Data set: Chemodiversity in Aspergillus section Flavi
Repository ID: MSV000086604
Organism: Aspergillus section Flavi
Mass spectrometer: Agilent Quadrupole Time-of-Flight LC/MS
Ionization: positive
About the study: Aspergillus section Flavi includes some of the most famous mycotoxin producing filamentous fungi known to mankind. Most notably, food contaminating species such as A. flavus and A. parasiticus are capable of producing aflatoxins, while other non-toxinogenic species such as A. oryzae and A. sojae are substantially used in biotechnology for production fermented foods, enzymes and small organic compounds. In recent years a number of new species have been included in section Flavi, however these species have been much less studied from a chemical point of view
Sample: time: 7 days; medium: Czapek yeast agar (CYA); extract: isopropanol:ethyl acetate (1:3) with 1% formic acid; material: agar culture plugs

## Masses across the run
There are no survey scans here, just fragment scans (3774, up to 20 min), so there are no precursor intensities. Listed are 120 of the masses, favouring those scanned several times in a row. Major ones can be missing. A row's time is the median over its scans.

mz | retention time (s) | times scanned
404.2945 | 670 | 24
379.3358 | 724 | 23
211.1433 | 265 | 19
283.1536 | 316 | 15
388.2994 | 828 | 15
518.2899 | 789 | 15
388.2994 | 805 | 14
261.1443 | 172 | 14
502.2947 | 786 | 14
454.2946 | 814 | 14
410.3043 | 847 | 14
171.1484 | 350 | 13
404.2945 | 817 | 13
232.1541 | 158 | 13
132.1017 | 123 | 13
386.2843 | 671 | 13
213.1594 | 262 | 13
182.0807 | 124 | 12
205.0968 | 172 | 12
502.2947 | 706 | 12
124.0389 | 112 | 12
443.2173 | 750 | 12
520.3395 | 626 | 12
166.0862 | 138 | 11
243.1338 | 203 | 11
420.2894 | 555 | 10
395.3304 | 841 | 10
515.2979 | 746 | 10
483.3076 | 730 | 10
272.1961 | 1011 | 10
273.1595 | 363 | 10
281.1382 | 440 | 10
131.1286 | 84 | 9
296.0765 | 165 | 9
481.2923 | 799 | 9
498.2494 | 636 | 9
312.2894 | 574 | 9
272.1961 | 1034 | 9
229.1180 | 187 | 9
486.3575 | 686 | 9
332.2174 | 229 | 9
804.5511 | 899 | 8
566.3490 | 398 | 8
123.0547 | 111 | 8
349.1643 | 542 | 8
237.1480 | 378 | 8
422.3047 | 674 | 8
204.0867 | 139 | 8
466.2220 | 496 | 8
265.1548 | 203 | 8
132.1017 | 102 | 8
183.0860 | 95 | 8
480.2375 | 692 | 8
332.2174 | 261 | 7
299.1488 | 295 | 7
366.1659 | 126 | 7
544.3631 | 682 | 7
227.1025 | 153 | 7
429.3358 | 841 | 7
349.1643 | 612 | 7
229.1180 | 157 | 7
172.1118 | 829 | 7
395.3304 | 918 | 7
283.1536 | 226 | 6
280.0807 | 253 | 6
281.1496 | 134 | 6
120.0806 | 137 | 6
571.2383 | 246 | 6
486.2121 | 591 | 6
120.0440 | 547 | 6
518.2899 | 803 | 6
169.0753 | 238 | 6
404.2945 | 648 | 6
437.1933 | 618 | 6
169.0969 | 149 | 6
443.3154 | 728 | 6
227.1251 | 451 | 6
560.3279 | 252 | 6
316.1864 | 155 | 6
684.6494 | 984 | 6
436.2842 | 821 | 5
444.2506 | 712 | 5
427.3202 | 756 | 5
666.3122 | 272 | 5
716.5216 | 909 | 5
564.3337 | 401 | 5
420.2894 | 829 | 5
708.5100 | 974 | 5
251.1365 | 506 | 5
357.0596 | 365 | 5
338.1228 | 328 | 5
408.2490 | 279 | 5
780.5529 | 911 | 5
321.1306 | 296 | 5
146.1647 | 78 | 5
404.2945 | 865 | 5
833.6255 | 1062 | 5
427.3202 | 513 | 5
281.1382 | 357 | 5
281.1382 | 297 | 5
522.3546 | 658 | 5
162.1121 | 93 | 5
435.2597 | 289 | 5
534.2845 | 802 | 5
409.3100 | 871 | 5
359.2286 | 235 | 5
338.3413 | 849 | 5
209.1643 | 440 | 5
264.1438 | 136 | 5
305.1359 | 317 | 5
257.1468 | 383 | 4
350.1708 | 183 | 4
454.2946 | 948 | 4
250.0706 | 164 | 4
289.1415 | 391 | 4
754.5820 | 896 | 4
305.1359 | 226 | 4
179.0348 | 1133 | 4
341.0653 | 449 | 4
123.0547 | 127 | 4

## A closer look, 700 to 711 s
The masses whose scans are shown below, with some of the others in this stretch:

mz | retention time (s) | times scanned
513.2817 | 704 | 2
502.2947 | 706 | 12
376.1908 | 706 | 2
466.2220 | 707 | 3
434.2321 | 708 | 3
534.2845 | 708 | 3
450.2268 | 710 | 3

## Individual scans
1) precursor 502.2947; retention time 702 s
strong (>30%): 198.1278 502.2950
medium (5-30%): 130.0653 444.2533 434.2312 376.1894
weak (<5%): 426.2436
C32H40NO4+; most likely C32H39NO4 as [M+H]+. No structure assigned. Confidence 0.98.
Possible structures for C32H39NO4 [M+H]+ (probability): C=CC(C)(C)c1cccc2[nH]c3c(c12)CC1CCC2(O)C4=CC(=O)C5OC4(CCC2(C)C31C)OC5(C)C 0.17; beta-Aflatrem, C=CC(C)(C)c1ccc2[nH]c3c(c2c1)CC1CCC2(O)C4=CC(=O)C5OC4(CCC2(C)C31C)OC5(C)C 0.04; something else 0.79
Assigned peaks: 502.2950 C32H40NO4+ (precursor); 444.2533 C29H34NO3+ (C3H6O lost); 434.2312 C27H32NO4+ (C5H8 lost); 426.2436 C29H32NO2+ (C3H8O2 lost); 376.1894 C24H26NO3+; 198.1278 C14H16N+; 130.0653 C9H8N+

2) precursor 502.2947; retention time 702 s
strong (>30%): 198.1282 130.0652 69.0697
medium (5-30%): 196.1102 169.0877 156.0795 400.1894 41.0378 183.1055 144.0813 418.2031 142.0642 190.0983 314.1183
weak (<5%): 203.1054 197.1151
Level 3: C32H39NO4 | [M+H]+ | C=CC(C)(C)c1cccc2[nH]c3c(c12)CC1CCC2(O)C4=CC(=O)C5OC4(CCC2(C)C31C)OC5(C)C or isomer.
Assigned peaks: 203.1054 C13H15O2+; 198.1282 C14H16N+; 169.0877 C12H11N+•; 156.0795 C11H10N+; 144.0813 C10H10N+; 130.0652 C9H8N+; 69.0697 C5H9+; 41.0378 C3H5+

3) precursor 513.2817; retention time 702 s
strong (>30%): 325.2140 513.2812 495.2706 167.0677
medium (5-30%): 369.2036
C28H42NaO7+; most likely C28H42O7 as [M+Na]+. No structure assigned. Confidence 0.94. Class: Prenol lipids.
Assigned peaks: 513.2812 C28H42NaO7+ (precursor); 495.2706 C28H40NaO6+ (H2O lost); 167.0677 C7H12NaO3+

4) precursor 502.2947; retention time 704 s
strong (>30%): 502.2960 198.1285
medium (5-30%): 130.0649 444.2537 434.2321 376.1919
C32H40NO4+; most likely C32H39NO4 as [M+H]+. No structure assigned.

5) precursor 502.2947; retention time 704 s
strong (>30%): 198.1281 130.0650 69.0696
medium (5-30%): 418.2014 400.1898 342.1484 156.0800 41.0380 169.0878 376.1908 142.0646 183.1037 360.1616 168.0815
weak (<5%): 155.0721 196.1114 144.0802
Level 3: C32H39NO4 | [M+H]+ | C=CC(C)(C)c1cccc2[nH]c3c(c12)CC1CCC2(O)C4=CC(=O)C5OC4(CCC2(C)C31C)OC5(C)C or isomer.
Assigned peaks: 418.2014 C26H28NO4+ (C6H12 lost); 376.1908 C24H26NO3+; 198.1281 C14H16N+; 196.1114 C14H14N+; 156.0800 C11H10N+; 144.0802 C10H10N+; 130.0650 C9H8N+; 69.0696 C5H9+; 41.0380 C3H5+

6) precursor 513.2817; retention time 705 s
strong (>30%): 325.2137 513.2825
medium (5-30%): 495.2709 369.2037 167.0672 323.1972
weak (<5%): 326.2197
C28H42NaO7+; most likely C28H42O7 as [M+Na]+. No structure assigned. Confidence 0.94.
Assigned peaks: 513.2825 C28H42NaO7+ (precursor); 495.2709 C28H40NaO6+ (H2O lost); 325.2137 C20H30NaO2+; 323.1972 C20H28NaO2+; 167.0672 C7H12NaO3+

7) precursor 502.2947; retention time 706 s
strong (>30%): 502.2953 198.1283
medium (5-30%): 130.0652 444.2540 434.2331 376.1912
C32H40NO4+; most likely C32H39NO4 as [M+H]+. No structure assigned. Confidence 0.99.
Possible structures for C32H39NO4 [M+H]+ (probability): C=CC(C)(C)c1cccc2[nH]c3c(c12)CC1CCC2(O)C4=CC(=O)C5OC4(CCC2(C)C31C)OC5(C)C 0.17; beta-Aflatrem, C=CC(C)(C)c1ccc2[nH]c3c(c2c1)CC1CCC2(O)C4=CC(=O)C5OC4(CCC2(C)C31C)OC5(C)C 0.04; something else 0.79
Assigned peaks: 502.2953 C32H40NO4+ (precursor); 444.2540 C29H34NO3+ (C3H6O lost); 434.2331 C27H32NO4+ (C5H8 lost); 376.1912 C24H26NO3+; 198.1283 C14H16N+; 130.0652 C9H8N+

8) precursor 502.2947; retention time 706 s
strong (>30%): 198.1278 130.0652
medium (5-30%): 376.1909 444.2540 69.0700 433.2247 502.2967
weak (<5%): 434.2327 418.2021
C32H40NO4+; most likely C32H39NO4 as [M+H]+. No structure assigned. Confidence 0.99.
Possible structures for C32H39NO4 [M+H]+ (probability): C=CC(C)(C)c1cccc2[nH]c3c(c12)CC1CCC2(O)C4=CC(=O)C5OC4(CCC2(C)C31C)OC5(C)C 0.17; beta-Aflatrem, C=CC(C)(C)c1ccc2[nH]c3c(c2c1)CC1CCC2(O)C4=CC(=O)C5OC4(CCC2(C)C31C)OC5(C)C 0.04; something else 0.79
Assigned peaks: 502.2967 C32H40NO4+ (precursor); 444.2540 C29H34NO3+ (C3H6O lost); 434.2327 C27H32NO4+ (C5H8 lost); 418.2021 C26H28NO4+ (C6H12 lost); 376.1909 C24H26NO3+; 198.1278 C14H16N+; 130.0652 C9H8N+; 69.0700 C5H9+

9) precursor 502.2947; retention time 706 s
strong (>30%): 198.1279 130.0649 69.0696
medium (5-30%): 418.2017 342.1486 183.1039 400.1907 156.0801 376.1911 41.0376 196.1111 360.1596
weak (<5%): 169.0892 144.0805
[M+H]+ of C32H39NO4; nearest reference C=CC(C)(C)c1cccc2[nH]c3c(c12)CC1CCC2(O)C4=CC(=O)C5OC4(CCC2(C)C31C)OC5(C)C, or a close isomer.
Assigned peaks: 418.2017 C26H28NO4+ (C6H12 lost); 376.1911 C24H26NO3+; 360.1596 C23H22NO3+; 198.1279 C14H16N+; 196.1111 C14H14N+; 156.0801 C11H10N+; 144.0805 C10H10N+; 130.0649 C9H8N+; 69.0696 C5H9+; 41.0376 C3H5+

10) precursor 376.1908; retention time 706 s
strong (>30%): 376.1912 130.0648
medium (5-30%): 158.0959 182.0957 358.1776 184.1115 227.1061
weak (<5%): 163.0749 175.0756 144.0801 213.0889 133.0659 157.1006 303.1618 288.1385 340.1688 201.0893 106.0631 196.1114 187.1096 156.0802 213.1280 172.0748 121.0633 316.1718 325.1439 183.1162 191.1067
Ion formula C24H26NO3+; adduct and structure open. Confidence 0.95. Class: Indoles and derivatives.
Assigned peaks: 376.1912 C24H26NO3+ (precursor); 358.1776 C24H24NO2+ (H2O lost); 340.1688 C24H22NO+ (2 H2O lost); 288.1385 C20H18NO+ (C4H8O2 lost); 227.1061 C15H15O2+; 213.1280 C15H17O+; 196.1114 C14H14N+; 191.1067 C12H15O2+; 184.1115 C13H14N+; 183.1162 C14H15+; 182.0957 C13H12N+; 175.0756 C11H11O2+; 172.0748 C11H10NO+; 163.0749 C10H11O2+; 158.0959 C11H12N+; 157.1006 C12H13+; 156.0802 C11H10N+; 144.0801 C10H10N+; 130.0648 C9H8N+

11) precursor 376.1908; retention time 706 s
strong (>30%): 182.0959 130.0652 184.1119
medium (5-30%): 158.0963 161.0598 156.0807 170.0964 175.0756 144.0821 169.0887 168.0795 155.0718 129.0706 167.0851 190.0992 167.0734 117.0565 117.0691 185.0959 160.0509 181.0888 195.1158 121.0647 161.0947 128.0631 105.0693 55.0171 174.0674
Ion formula C24H26NO3+; adduct and structure open. This scan alone may not settle the call. Confidence 0.93.
Assigned peaks: 195.1158 C15H15+; 190.0992 C12H14O2+•; 185.0959 C13H13O+; 184.1119 C13H14N+; 182.0959 C13H12N+; 175.0756 C11H11O2+; 170.0964 C12H12N+; 169.0887 C12H11N+•; 168.0795 C12H10N+; 167.0851 C13H11+; 167.0734 C12H9N+•; 161.0598 C10H9O2+; 158.0963 C11H12N+; 156.0807 C11H10N+; 155.0718 C11H9N+•; 130.0652 C9H8N+; 129.0706 C10H9+; 121.0647 C8H9O+; 117.0691 C9H9+; 105.0693 C8H9+; 55.0171 C3H3O+

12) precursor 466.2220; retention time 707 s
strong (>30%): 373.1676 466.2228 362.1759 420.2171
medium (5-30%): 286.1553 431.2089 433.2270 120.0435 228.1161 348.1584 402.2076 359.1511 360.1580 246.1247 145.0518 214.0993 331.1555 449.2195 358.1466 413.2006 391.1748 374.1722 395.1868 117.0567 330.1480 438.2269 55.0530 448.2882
Best ion formula, uncertain: C27H32NO6+. Confidence 0.76.
Assigned peaks: 466.2228 C27H32NO6+ (precursor); 438.2269 C26H32NO5+ (CO lost); 431.2089 C27H29NO4+•; 420.2171 C26H30NO4+ (CH2O2 lost); 402.2076 C26H28NO3+ (CH2O2 + H2O lost); 373.1676 C24H23NO3+•; 362.1759 C23H24NO3+; 360.1580 C23H22NO3+; 359.1511 C23H21NO3+•; 348.1584 C22H22NO3+; 330.1480 C22H20NO2+; 286.1553 C18H22O3+•; 246.1247 C15H18O3+•; 214.0993 C14H14O2+•; 145.0518 C9H7NO+•; 120.0435 C7H6NO+

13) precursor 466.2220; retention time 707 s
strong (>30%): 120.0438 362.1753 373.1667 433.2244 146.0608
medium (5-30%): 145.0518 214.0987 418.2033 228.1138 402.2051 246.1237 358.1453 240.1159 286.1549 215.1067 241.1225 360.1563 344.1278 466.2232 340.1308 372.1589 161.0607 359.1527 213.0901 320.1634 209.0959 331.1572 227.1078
C27H32NO6+; most likely C27H31NO6 as [M+H]+. No structure assigned. Confidence 0.81.
Assigned peaks: 466.2232 C27H32NO6+ (precursor); 402.2051 C26H28NO3+ (CH2O2 + H2O lost); 373.1667 C24H23NO3+•; 372.1589 C24H22NO3+; 362.1753 C23H24NO3+; 360.1563 C20H24O6+•; 359.1527 C23H21NO3+•; 340.1308 C20H20O5+•; 320.1634 C21H22NO2+; 286.1549 C18H22O3+•; 246.1237 C15H18O3+•; 241.1225 C16H17O2+; 228.1138 C15H16O2+•; 215.1067 C14H15O2+; 214.0987 C14H14O2+•; 213.0901 C14H13O2+; 209.0959 C15H13O+; 145.0518 C9H7NO+•; 120.0438 C7H6NO+

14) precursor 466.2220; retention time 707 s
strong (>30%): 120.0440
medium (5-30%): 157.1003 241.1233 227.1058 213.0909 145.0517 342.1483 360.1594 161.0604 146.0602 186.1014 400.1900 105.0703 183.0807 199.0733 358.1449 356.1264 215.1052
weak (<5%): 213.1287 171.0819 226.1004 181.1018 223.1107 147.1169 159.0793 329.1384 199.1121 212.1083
Best ion formula, uncertain: C27H32NO6+. Confidence 0.82.
Assigned peaks: 400.1900 C26H26NO3+; 360.1594 C23H22NO3+; 329.1384 C19H21O5+; 227.1058 C15H15O2+; 223.1107 C16H15O+; 215.1052 C14H15O2+; 213.0909 C14H13O2+; 199.1121 C14H15O+; 183.0807 C13H11O+; 161.0604 C10H9O2+; 159.0793 C11H11O+; 157.1003 C12H13+; 147.1169 C11H15+; 146.0602 C9H8NO+; 145.0517 C9H7NO+•; 120.0440 C7H6NO+; 105.0703 C8H9+

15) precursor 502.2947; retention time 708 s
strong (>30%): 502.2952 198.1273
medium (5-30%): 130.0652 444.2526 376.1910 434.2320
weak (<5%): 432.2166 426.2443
C32H40NO4+; most likely C32H39NO4 as [M+H]+. No structure assigned. Confidence 0.96. Class: Naphthopyrans.
Possible structures for C32H39NO4 [M+H]+ (probability): C=CC(C)(C)c1cccc2[nH]c3c(c12)CC1CCC2(O)C4=CC(=O)C5OC4(CCC2(C)C31C)OC5(C)C 0.17; beta-Aflatrem, C=CC(C)(C)c1ccc2[nH]c3c(c2c1)CC1CCC2(O)C4=CC(=O)C5OC4(CCC2(C)C31C)OC5(C)C 0.04; something else 0.79
Assigned peaks: 502.2952 C32H40NO4+ (precursor); 444.2526 C29H34NO3+ (C3H6O lost); 434.2320 C27H32NO4+ (C5H8 lost); 432.2166 C27H30NO4+ (C5H10 lost); 376.1910 C24H26NO3+; 198.1273 C14H16N+; 130.0652 C9H8N+

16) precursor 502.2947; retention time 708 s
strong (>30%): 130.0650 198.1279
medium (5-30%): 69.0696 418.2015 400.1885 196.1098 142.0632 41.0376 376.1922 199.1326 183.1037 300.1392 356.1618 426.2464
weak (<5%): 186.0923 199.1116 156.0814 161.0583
[M+H]+ of C32H39NO4; a weak lead is C=CC(C)(C)c1cccc2[nH]c3c(c12)CC1CCC2(O)C4=CC(=O)C5OC4(CCC2(C)C31C)OC5(C)C or something close to it. Confidence 0.59. Class: Naphthopyrans.
Possible structures for C32H39NO4 [M+H]+ (probability): C=CC(C)(C)c1cccc2[nH]c3c(c12)CC1CCC2(O)C4=CC(=O)C5OC4(CCC2(C)C31C)OC5(C)C 0.35; beta-Aflatrem, C=CC(C)(C)c1ccc2[nH]c3c(c2c1)CC1CCC2(O)C4=CC(=O)C5OC4(CCC2(C)C31C)OC5(C)C 0.06; Paspalitrem A, CC(C)=CCc1ccc2[nH]c3c(c2c1)CC1CCC2(O)C4=CC(=O)C5OC4(CCC2(C)C31C)OC5(C)C 0.04; something else 0.55
Assigned peaks: 418.2015 C26H28NO4+ (C6H12 lost); 400.1885 C26H26NO3+; 356.1618 C24H22NO2+; 300.1392 C21H18NO+; 199.1116 C14H15O+; 198.1279 C14H16N+; 196.1098 C11H16O3+•; 156.0814 C11H10N+; 130.0650 C9H8N+; 69.0696 C5H9+; 41.0376 C3H5+

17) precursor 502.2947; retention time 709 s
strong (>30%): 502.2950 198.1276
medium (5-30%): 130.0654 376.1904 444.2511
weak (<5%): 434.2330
C32H40NO4+; most likely C32H39NO4 as [M+H]+. No structure assigned. Confidence 0.97.
Possible structures for C32H39NO4 [M+H]+ (probability): C=CC(C)(C)c1cccc2[nH]c3c(c12)CC1CCC2(O)C4=CC(=O)C5OC4(CCC2(C)C31C)OC5(C)C 0.17; beta-Aflatrem, C=CC(C)(C)c1ccc2[nH]c3c(c2c1)CC1CCC2(O)C4=CC(=O)C5OC4(CCC2(C)C31C)OC5(C)C 0.04; something else 0.79
Assigned peaks: 502.2950 C32H40NO4+ (precursor); 444.2511 C29H34NO3+ (C3H6O lost); 434.2330 C27H32NO4+ (C5H8 lost); 376.1904 C24H26NO3+; 198.1276 C14H16N+; 130.0654 C9H8N+

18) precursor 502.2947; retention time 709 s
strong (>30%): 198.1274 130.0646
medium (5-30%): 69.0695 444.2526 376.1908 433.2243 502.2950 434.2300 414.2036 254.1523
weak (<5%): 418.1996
C32H40NO4+; most likely C32H39NO4 as [M+H]+. No structure assigned. Confidence 0.96.
Possible structures for C32H39NO4 [M+H]+ (probability): C=CC(C)(C)c1cccc2[nH]c3c(c12)CC1CCC2(O)C4=CC(=O)C5OC4(CCC2(C)C31C)OC5(C)C 0.17; beta-Aflatrem, C=CC(C)(C)c1ccc2[nH]c3c(c2c1)CC1CCC2(O)C4=CC(=O)C5OC4(CCC2(C)C31C)OC5(C)C 0.04; something else 0.79
Assigned peaks: 502.2950 C32H40NO4+ (precursor); 444.2526 C29H34NO3+ (C3H6O lost); 434.2300 C27H32NO4+ (C5H8 lost); 433.2243 C27H31NO4+•; 418.1996 C26H28NO4+ (C6H12 lost); 414.2036 C27H28NO3+ (C5H12O lost); 376.1908 C24H26NO3+; 254.1523 C17H20NO+; 198.1274 C14H16N+; 130.0646 C9H8N+; 69.0695 C5H9+

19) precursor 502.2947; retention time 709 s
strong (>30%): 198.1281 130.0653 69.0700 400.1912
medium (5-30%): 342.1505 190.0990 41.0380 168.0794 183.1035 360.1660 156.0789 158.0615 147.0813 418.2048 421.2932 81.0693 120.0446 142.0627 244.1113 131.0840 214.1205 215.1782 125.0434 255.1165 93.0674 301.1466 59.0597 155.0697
[M+H]+ of C32H39NO4; a weak lead is C=CC(C)(C)c1cccc2[nH]c3c(c12)CC1CCC2(O)C4=CC(=O)C5OC4(CCC2(C)C31C)OC5(C)C or something close to it. Confidence 0.58.
Possible structures for C32H39NO4 [M+H]+ (probability): C=CC(C)(C)c1cccc2[nH]c3c(c12)CC1CCC2(O)C4=CC(=O)C5OC4(CCC2(C)C31C)OC5(C)C 0.34; beta-Aflatrem, C=CC(C)(C)c1ccc2[nH]c3c(c2c1)CC1CCC2(O)C4=CC(=O)C5OC4(CCC2(C)C31C)OC5(C)C 0.06; Paspalitrem A, CC(C)=CCc1ccc2[nH]c3c(c2c1)CC1CCC2(O)C4=CC(=O)C5OC4(CCC2(C)C31C)OC5(C)C 0.04; something else 0.56
Assigned peaks: 400.1912 C26H26NO3+; 255.1165 C20H15+; 244.1113 C18H14N+; 215.1782 C16H23+; 198.1281 C14H16N+; 190.0990 C12H14O2+•; 183.1035 C13H13N+•; 155.0697 C8H11O3+; 130.0653 C9H8N+; 120.0446 C7H6NO+; 81.0693 C6H9+; 69.0700 C5H9+; 41.0380 C3H5+

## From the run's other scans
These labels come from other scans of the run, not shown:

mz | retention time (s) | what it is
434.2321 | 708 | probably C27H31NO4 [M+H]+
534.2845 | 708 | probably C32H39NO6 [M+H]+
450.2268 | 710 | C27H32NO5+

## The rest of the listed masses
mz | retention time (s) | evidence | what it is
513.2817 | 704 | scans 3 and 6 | probably C28H42O7 [M+Na]+
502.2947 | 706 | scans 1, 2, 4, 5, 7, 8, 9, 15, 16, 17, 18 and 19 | tentatively C=CC(C)(C)c1cccc2[nH]c3c(c12)CC1CCC2(O)C4=CC(=O)C5OC4(CCC2(C)C31C)OC5(C)C or an isomer, C32H39NO4 [M+H]+
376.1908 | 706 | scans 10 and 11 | C24H26NO3+
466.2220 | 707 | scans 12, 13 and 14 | probably C27H31NO6 [M+H]+